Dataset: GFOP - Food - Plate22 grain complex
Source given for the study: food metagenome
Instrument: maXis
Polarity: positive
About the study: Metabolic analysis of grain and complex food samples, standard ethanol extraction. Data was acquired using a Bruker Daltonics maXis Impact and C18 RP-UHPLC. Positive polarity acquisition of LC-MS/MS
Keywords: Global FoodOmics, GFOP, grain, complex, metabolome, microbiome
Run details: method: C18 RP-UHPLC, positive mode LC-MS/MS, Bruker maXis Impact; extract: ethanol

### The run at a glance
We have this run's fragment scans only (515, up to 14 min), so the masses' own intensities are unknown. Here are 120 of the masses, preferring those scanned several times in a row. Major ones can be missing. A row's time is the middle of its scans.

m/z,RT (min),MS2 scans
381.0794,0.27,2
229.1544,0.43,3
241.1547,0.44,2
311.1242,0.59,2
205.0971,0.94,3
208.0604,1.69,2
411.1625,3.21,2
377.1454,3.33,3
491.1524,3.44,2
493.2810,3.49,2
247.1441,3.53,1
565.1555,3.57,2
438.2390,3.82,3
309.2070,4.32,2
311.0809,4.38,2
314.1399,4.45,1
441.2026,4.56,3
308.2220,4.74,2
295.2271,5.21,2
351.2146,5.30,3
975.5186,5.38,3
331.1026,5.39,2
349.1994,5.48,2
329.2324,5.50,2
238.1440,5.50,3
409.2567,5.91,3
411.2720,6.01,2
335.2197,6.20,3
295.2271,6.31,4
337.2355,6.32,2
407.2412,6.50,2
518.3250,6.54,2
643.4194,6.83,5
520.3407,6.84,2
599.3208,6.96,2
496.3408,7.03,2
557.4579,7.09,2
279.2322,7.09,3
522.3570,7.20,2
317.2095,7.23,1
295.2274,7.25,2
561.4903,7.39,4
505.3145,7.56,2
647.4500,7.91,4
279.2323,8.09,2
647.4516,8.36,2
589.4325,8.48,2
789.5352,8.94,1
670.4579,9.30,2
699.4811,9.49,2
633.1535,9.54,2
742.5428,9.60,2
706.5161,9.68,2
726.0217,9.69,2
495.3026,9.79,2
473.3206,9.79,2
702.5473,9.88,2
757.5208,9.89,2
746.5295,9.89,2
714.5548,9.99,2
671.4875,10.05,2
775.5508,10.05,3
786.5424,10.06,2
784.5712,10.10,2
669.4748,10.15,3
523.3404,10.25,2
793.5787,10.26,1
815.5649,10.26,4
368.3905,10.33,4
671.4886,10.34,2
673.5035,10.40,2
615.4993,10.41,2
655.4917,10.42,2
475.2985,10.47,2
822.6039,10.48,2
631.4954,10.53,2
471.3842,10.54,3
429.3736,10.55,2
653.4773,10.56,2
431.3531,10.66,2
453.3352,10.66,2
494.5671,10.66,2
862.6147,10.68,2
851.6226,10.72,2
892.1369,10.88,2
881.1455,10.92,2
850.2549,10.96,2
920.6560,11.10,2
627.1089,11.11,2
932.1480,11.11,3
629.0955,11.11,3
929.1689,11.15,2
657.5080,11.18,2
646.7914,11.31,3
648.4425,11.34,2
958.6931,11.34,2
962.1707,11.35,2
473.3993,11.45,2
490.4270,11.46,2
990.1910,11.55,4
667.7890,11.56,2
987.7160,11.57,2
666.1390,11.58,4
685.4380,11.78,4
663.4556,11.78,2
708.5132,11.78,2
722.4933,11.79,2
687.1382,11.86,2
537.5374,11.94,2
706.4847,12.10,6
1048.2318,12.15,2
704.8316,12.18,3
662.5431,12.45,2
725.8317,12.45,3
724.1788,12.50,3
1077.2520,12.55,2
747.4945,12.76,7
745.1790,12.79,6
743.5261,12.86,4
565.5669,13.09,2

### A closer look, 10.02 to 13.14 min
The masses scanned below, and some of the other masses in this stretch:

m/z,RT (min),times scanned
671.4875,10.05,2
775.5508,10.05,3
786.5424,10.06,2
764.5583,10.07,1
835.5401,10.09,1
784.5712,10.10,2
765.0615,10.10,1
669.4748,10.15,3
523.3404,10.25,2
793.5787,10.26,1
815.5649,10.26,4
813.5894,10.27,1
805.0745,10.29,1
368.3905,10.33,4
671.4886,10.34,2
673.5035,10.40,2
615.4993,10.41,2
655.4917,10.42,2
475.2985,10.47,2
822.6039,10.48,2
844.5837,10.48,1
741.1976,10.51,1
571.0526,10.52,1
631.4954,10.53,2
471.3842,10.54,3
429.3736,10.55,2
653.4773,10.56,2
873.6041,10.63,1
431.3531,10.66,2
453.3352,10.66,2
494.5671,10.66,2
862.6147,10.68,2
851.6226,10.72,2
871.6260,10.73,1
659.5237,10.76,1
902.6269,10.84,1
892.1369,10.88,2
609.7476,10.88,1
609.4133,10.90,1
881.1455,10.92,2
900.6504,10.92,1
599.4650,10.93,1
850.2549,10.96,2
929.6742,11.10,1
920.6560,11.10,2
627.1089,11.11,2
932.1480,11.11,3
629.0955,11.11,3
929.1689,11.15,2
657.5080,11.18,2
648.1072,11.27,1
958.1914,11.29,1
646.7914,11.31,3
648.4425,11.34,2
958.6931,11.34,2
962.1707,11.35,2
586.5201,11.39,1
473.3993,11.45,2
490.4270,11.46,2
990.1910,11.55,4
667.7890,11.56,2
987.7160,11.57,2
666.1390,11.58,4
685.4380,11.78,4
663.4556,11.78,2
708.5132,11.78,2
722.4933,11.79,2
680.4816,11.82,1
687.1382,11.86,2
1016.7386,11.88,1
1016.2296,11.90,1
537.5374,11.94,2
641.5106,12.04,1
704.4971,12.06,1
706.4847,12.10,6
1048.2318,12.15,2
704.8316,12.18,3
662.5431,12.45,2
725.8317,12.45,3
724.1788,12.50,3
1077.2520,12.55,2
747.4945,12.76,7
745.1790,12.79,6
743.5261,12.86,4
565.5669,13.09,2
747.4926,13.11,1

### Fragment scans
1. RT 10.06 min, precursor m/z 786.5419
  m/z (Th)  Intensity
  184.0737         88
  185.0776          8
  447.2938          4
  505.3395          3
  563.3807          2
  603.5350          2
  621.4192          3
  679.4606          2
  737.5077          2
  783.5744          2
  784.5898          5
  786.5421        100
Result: Ion formula probably C44H78NNaO7P+. Another ion of the same compound would help confirm this.

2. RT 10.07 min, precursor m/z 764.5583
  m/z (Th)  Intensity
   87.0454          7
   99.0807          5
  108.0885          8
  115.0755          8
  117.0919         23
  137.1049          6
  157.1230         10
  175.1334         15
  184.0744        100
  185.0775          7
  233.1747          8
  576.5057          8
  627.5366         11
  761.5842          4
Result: ether phosphatidylcholine; PC O-36:6; C44H78NO7P; [M+H]+.
Assigned peaks: 627.5366 C41H71O4+; 233.1747 C12H25O4+; 184.0744 C5H15NO4P+; 175.1334 C9H19O3+; 157.1230 C9H17O2+; 117.0919 C6H13O2+; 115.0755 C6H11O2+; 99.0807 C6H11O+

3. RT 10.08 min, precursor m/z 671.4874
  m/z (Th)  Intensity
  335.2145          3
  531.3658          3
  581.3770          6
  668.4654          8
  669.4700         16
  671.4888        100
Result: Ion formula probably C39H68NaO7+.

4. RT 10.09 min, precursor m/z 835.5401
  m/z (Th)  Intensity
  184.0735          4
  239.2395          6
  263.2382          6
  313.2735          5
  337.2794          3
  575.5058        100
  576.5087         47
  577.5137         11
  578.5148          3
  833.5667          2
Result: Likely formula C43H79O13P ([M+H]+, ion C43H80O13P+).
Assigned peaks: 575.5058 C37H67O4+; 313.2735 C19H37O3+; 263.2382 C18H31O+

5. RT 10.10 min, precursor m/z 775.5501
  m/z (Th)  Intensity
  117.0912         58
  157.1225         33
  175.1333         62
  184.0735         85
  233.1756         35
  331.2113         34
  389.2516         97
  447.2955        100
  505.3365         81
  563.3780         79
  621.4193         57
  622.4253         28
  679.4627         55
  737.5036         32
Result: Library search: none. Formula: undetermined. Small ions: 157.1225 C9H17O2+, 117.0912 C6H13O2+.

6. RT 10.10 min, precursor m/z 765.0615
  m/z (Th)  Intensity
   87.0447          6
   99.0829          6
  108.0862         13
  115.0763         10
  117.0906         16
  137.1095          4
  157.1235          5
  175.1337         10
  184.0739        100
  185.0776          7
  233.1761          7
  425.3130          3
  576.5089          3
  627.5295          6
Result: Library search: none. Formula: undetermined. Small ions: 115.0763 C6H11O2+, 87.0447 C4H7O2+.

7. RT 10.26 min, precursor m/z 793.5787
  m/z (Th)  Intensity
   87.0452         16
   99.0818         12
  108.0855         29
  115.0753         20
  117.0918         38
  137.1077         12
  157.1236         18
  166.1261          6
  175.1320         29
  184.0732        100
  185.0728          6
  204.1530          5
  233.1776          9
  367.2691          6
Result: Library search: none. Formula: undetermined. Small ions: 137.1077 C8H13N2+, 117.0918 C6H13O2+.

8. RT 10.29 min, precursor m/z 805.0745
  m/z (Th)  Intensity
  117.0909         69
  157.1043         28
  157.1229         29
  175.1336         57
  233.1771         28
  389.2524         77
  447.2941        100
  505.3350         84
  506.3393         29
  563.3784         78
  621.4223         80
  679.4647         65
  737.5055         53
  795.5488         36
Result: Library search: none. Formula: undetermined. Small ions: 157.1229 C9H17O2+.

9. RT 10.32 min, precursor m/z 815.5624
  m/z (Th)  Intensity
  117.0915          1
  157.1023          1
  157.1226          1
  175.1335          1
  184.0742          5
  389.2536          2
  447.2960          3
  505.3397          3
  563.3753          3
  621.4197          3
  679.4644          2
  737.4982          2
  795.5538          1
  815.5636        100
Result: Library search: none. Formula: undetermined. Precursor loses HF to 795.5538. Small ions: 157.1226 C9H17O2+, 117.0915 C6H13O2+.

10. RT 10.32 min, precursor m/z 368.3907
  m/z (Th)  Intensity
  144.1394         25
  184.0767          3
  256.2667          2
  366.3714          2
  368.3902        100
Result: Ion formula probably C24H50NO+.
Assigned peaks: 368.3902 precursor; 144.1394 C8H18NO+

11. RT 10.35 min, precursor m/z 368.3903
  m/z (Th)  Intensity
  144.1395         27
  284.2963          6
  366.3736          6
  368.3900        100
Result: The ion is C24H50NO+. A better scan would help confirm this.

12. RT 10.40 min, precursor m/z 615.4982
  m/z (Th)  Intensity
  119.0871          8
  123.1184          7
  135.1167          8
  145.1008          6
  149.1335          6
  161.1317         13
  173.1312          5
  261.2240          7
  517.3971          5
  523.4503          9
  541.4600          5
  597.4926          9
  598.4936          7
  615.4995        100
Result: Ion formula probably C39H67O5+.

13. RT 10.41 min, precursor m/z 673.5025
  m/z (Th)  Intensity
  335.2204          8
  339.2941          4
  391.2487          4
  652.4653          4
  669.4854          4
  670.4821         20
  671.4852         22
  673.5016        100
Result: Ion formula probably C39H70NaO7+. Another ion of the same compound would help confirm this.

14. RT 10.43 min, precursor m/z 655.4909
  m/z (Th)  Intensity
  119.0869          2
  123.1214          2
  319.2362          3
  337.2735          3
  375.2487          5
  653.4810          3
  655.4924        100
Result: Ion formula probably C39H68NaO6+. A better scan would help confirm this.

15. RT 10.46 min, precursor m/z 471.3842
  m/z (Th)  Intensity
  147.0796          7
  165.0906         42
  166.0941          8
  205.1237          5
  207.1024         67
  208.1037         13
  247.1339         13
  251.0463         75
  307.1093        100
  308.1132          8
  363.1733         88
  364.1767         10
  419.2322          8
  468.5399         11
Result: Likely formula C31H50O3 ([M+H]+, ion C31H51O3+). Much of the strong signal is not assigned to this ion.

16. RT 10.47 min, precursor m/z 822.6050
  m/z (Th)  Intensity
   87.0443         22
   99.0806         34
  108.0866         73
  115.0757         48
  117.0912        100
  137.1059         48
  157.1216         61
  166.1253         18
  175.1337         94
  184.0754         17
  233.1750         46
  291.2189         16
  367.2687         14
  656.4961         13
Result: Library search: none. Formula: undetermined. Small ions: 117.0912 C6H13O2+, 115.0757 C6H11O2+, 99.0806 C6H11O+, 87.0443 C4H7O2+.

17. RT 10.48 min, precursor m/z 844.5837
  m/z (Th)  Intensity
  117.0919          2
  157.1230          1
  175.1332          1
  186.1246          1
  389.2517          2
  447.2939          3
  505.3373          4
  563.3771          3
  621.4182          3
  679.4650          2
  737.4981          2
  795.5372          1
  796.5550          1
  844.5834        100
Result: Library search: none. Formula: undetermined. Small ions: 157.1230 C9H17O2+, 117.0919 C6H13O2+.

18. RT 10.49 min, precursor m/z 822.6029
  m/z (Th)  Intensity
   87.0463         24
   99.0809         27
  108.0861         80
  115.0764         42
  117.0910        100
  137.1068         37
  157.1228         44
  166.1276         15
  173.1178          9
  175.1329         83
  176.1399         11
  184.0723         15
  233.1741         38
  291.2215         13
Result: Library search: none. Formula: undetermined. Small ions: 173.1178 C9H17O3+, 157.1228 C9H17O2+, 137.1068 C8H13N2+, 115.0764 C6H11O2+, 99.0809 C6H11O+.

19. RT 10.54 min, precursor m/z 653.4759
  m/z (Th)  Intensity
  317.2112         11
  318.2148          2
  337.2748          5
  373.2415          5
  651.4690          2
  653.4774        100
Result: Ion formula probably C39H66NaO6+.
Assigned peaks: 653.4774 precursor; 337.2748 C21H37O3+; 317.2112 C20H29O3+

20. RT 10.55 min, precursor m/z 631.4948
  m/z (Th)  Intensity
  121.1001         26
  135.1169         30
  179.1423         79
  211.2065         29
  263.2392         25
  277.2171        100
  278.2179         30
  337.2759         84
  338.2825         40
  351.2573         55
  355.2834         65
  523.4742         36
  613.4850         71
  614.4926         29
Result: Ion formula probably C39H67O6+.
Assigned peaks: 614.4926 C39H66O5+•; 613.4850 C39H65O5+; 523.4742 C33H63O4+; 355.2834 C21H39O4+; 337.2759 C21H37O3+; 277.2171 C18H29O2+; 211.2065 C14H27O+; 179.1423 C12H19O+; 135.1169 C10H15+

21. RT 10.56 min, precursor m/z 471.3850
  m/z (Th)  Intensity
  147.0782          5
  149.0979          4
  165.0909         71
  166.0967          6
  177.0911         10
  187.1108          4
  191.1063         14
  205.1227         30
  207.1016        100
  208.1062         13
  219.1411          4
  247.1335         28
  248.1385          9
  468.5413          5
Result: Likely formula C31H50O3 ([M+H]+, ion C31H51O3+).
Chance of each structure for C31H50O3 [M+H]+: CCCCCCCCCCCCCC=CCC1(C)CCc2c(C)c(OC(C)=O)c(C)c(C)c2O1: 0.10; CC(=O)Oc1c(C)c(C)c2c(c1C)CCC(C)(C=CCC(C)CCCC(C)CCCC(C)C)O2 (in silico): 0.08; none of these: 0.82
Assigned peaks: 247.1335 C15H19O3+; 207.1016 C12H15O3+; 205.1227 C13H17O2+; 191.1063 C12H15O2+; 177.0911 C11H13O2+; 165.0909 C10H13O2+

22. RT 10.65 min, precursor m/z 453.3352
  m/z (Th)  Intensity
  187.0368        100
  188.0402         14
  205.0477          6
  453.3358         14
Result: Ion formula probably C28H46NaO3+.
Chance of each structure for C28H46O3 [M+Na]+: Cc1c(O)cc2c(c1C=O)OC(C)(CCCC(C)CCCC(C)CCCC(C)C)CC2: 0.11; Cc1cc(O)c(C=O)c2c1OC(C)(CCCC(C)CCCC(C)CCCC(C)C)CC2: 0.10; CC(=O)c1c(O)ccc2c1OC(C)(CCCC(C)CCCC(C)CCCC(C)C)CC2: 0.06; CC(=O)c1cc2c(cc1O)OC(C)(CCCC(C)CCCC(C)CCCC(C)C)CC2: 0.04; none of these: 0.69
Assigned peaks: 453.3358 precursor; 187.0368 C9H8NaO3+

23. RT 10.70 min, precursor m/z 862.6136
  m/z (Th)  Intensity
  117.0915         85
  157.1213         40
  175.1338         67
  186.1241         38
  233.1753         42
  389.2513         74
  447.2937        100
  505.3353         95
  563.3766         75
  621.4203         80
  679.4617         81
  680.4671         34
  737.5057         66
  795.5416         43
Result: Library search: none. Formula: undetermined. Small ions: 117.0915 C6H13O2+.

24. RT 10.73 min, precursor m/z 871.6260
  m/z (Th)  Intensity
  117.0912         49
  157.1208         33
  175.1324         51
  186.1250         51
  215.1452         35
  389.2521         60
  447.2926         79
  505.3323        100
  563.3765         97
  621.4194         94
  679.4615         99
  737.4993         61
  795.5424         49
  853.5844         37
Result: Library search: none. Formula: undetermined. Small ions: 117.0912 C6H13O2+.

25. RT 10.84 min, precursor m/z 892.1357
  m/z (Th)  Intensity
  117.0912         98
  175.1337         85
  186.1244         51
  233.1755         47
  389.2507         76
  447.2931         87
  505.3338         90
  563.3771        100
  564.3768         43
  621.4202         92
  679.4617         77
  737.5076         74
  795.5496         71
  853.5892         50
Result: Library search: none. Formula: undetermined.

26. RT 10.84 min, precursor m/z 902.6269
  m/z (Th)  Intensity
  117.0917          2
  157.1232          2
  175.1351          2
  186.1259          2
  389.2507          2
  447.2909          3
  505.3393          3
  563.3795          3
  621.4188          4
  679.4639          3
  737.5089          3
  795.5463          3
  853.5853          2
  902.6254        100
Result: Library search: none. Formula: undetermined. Small ions: 157.1232 C9H17O2+, 117.0917 C6H13O2+.

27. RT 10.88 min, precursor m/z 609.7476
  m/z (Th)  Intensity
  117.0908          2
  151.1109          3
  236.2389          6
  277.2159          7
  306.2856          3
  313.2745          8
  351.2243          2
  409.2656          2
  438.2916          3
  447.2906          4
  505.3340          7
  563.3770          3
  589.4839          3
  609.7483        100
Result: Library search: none. Formula: undetermined.

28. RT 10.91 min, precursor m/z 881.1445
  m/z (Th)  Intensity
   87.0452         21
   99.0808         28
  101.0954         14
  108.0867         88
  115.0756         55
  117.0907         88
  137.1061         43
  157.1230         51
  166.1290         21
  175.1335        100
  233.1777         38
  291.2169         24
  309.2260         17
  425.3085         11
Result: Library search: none. Formula: undetermined. Small ions: 157.1230 C9H17O2+, 115.0756 C6H11O2+, 99.0808 C6H11O+.

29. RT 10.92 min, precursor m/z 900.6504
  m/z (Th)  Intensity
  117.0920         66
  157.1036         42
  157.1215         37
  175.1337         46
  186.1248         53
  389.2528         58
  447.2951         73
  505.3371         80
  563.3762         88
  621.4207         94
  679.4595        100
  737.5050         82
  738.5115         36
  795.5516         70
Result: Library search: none. Formula: undetermined. Small ions: 117.0920 C6H13O2+.

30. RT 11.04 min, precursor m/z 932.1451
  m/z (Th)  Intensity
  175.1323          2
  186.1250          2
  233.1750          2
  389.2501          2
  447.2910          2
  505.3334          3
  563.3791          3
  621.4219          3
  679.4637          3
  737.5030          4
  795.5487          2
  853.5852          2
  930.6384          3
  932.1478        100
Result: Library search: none. Formula: undetermined.

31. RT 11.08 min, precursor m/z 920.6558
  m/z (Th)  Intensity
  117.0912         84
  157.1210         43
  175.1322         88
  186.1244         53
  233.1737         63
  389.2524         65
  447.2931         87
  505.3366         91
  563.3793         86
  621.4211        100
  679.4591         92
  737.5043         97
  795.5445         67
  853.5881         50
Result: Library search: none. Formula: undetermined. Small ions: 117.0912 C6H13O2+.

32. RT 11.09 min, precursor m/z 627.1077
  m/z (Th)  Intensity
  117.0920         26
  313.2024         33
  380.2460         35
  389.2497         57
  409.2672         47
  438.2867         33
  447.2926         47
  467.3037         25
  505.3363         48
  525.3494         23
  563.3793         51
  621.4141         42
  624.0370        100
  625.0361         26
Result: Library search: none. Formula: undetermined. Small ions: 117.0920 C6H13O2+.

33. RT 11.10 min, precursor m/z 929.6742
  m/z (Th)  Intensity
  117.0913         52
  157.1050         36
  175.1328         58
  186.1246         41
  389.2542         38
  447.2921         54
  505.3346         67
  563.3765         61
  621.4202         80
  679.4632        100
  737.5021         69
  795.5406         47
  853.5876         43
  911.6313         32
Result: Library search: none. Formula: undetermined. Small ions: 117.0913 C6H13O2+.

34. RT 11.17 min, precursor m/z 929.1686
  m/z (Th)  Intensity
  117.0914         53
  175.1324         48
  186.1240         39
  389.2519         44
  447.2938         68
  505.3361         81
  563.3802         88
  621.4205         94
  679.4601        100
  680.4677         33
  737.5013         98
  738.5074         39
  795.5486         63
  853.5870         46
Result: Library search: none. Formula: undetermined. Small ions: 117.0914 C6H13O2+.

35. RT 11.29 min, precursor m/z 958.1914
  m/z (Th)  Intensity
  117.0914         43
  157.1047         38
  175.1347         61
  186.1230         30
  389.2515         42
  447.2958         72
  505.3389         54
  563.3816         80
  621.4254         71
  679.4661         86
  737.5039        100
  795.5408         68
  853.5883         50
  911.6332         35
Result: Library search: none. Formula: undetermined. Small ions: 117.0914 C6H13O2+.

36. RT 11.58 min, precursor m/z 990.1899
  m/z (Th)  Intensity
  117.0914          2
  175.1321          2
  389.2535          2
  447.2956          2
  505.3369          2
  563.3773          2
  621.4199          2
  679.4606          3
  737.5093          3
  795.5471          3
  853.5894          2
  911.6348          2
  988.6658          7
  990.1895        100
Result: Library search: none. Formula: undetermined. Small ions: 117.0914 C6H13O2+.

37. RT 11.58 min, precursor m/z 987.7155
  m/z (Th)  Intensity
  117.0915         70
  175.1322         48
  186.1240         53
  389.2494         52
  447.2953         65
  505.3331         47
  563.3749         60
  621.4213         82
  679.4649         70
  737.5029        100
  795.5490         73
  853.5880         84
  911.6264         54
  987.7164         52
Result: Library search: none. Formula: undetermined. Small ions: 117.0915 C6H13O2+.

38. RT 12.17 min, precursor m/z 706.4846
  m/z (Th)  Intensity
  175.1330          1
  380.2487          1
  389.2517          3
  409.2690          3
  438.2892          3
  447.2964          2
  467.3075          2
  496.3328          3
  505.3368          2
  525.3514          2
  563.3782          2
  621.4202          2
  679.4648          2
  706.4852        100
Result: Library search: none. Formula: undetermined.

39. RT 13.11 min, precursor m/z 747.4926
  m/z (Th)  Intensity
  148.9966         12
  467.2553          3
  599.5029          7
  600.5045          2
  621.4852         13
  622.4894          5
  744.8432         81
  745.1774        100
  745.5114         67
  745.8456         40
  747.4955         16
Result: Ion formula probably C41H73NaO8P+. Much of the strong signal is not assigned to this ion.

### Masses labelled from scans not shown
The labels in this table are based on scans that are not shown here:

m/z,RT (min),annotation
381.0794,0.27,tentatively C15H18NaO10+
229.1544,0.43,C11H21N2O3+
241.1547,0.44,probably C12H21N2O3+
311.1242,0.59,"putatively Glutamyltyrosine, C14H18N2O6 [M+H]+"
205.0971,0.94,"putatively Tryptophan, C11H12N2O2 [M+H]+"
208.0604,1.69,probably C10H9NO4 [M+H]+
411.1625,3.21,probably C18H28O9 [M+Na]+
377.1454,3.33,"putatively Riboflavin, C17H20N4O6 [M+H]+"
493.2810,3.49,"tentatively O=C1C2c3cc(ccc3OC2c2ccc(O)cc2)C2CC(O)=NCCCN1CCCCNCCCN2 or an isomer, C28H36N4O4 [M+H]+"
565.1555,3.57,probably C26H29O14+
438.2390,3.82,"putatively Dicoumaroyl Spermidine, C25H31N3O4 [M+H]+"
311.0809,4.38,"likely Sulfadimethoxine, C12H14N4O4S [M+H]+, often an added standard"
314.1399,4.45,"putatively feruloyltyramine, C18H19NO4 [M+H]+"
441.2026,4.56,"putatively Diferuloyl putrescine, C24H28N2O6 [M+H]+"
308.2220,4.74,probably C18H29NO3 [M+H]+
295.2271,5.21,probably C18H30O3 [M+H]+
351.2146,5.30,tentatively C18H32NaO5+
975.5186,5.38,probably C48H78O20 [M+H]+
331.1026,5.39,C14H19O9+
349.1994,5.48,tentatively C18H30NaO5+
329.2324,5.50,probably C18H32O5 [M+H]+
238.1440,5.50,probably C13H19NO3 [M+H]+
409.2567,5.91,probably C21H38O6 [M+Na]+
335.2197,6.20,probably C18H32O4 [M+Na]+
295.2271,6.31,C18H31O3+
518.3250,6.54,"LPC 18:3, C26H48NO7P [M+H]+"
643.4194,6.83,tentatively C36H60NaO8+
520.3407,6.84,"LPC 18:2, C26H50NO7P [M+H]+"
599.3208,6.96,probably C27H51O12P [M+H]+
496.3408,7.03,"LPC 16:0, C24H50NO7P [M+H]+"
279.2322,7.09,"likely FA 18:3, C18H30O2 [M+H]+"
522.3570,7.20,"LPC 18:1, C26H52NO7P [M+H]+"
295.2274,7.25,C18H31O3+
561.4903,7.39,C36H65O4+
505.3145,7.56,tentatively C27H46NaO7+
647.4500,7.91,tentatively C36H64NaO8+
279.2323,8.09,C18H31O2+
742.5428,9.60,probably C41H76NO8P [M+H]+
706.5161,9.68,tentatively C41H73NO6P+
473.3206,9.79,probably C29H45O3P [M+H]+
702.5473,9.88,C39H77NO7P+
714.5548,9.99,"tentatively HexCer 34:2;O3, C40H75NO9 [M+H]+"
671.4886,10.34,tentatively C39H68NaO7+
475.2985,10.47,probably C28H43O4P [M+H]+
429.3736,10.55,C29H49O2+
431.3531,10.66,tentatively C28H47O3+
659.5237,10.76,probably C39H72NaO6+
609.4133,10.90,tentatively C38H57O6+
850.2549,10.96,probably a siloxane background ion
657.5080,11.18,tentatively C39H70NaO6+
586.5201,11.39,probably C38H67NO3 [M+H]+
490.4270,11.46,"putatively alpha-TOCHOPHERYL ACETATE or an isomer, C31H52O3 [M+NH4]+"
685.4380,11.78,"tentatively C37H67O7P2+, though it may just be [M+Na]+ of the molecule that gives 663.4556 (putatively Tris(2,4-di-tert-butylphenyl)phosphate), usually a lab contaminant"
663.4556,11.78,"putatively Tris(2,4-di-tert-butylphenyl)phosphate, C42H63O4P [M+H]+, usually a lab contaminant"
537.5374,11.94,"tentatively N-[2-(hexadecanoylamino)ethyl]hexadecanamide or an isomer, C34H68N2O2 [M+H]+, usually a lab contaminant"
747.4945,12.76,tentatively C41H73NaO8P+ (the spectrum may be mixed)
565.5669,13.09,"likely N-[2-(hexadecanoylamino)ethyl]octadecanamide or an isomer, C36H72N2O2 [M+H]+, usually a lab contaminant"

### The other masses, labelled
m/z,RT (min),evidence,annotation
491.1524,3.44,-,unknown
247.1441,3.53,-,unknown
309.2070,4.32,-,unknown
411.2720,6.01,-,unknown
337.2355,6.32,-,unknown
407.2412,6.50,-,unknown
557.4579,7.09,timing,probably [2M+H]+ of the molecule that gives 279.2322 (likely FA 18:3)
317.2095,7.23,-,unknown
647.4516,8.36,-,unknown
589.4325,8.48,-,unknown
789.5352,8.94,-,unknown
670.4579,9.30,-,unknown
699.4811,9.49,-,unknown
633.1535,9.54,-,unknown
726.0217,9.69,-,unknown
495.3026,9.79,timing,probably [M+Na]+ of the molecule that gives 473.3206 (C29H45O3P)
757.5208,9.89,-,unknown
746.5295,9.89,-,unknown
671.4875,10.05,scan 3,tentatively C39H68NaO7+
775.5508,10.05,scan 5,unknown
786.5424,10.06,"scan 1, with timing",probably [M+Na]+ of the molecule that gives 764.5583 (PC O-36:6)
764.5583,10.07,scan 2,"PC O-36:6, C44H78NO7P [M+H]+"
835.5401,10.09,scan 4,probably C43H79O13P [M+H]+
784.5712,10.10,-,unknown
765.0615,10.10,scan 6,unknown
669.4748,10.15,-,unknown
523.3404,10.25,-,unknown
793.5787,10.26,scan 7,unknown
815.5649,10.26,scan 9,unknown
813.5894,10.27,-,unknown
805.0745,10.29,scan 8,unknown
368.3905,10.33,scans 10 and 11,tentatively C24H50NO+
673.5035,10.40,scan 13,tentatively C39H70NaO7+
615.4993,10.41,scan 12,tentatively C39H67O5+
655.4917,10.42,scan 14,tentatively C39H68NaO6+
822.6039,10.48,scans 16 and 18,unknown
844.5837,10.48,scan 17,unknown
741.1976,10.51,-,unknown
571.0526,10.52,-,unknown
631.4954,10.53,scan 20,tentatively C39H67O6+
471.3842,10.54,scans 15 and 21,probably C31H50O3 [M+H]+ (the spectrum may be mixed)
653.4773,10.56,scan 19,tentatively C39H66NaO6+
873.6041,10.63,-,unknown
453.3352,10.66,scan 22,tentatively C28H46NaO3+
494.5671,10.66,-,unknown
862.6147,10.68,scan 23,unknown
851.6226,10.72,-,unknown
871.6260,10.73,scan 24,unknown
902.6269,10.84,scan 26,unknown
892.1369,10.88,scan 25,unknown
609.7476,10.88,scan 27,unknown
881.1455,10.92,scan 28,unknown
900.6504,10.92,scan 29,unknown
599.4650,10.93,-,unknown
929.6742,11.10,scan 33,unknown
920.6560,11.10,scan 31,unknown
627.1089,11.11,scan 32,unknown
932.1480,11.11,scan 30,unknown
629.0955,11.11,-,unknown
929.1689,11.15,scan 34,unknown
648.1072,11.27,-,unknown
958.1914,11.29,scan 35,unknown
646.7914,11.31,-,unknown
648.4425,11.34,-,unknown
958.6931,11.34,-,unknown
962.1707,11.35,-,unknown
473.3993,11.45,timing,probably [M+H]+ of the molecule that gives 490.4270 (putatively alpha-TOCHOPHERYL ACETATE or an isomer)
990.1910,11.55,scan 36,unknown
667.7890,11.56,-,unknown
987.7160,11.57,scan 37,unknown
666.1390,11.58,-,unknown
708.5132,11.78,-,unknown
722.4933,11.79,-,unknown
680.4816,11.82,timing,"probably [M+NH4]+ of the molecule that gives 663.4556 (putatively Tris(2,4-di-tert-butylphenyl)phosphate), usually a lab contaminant"
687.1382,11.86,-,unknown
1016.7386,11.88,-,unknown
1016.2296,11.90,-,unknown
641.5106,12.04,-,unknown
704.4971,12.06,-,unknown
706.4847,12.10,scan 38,unknown
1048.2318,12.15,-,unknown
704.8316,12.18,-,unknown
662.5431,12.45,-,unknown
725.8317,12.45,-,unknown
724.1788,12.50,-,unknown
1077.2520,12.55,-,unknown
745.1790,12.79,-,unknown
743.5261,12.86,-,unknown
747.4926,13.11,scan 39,tentatively C41H73NaO8P+ (the spectrum may be mixed)

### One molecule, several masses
- At 7.09 min, 2 masses probably come from one molecule, likely FA 18:3 (C18H30O2): 279.2322 [M+H]+ and 557.4579 [2M+H]+.
- At 9.79 min, 2 masses probably come from one molecule, C29H45O3P: 473.3206 [M+H]+ and 495.3026 [M+Na]+.
- At 10.07 min, 2 masses probably come from one molecule, PC O-36:6 (C44H78NO7P): 764.5583 [M+H]+ and 786.5424 [M+Na]+.
- At 11.46 min, 2 masses probably come from one molecule, putatively alpha-TOCHOPHERYL ACETATE or an isomer (C31H52O3): 490.4270 [M+NH4]+ and 473.3993 [M+H]+.
- At 11.78 min, 2 masses probably come from one molecule, putatively Tris(2,4-di-tert-butylphenyl)phosphate (C42H63O4P), usually a lab contaminant: 663.4556 [M+H]+ and 680.4816 [M+NH4]+.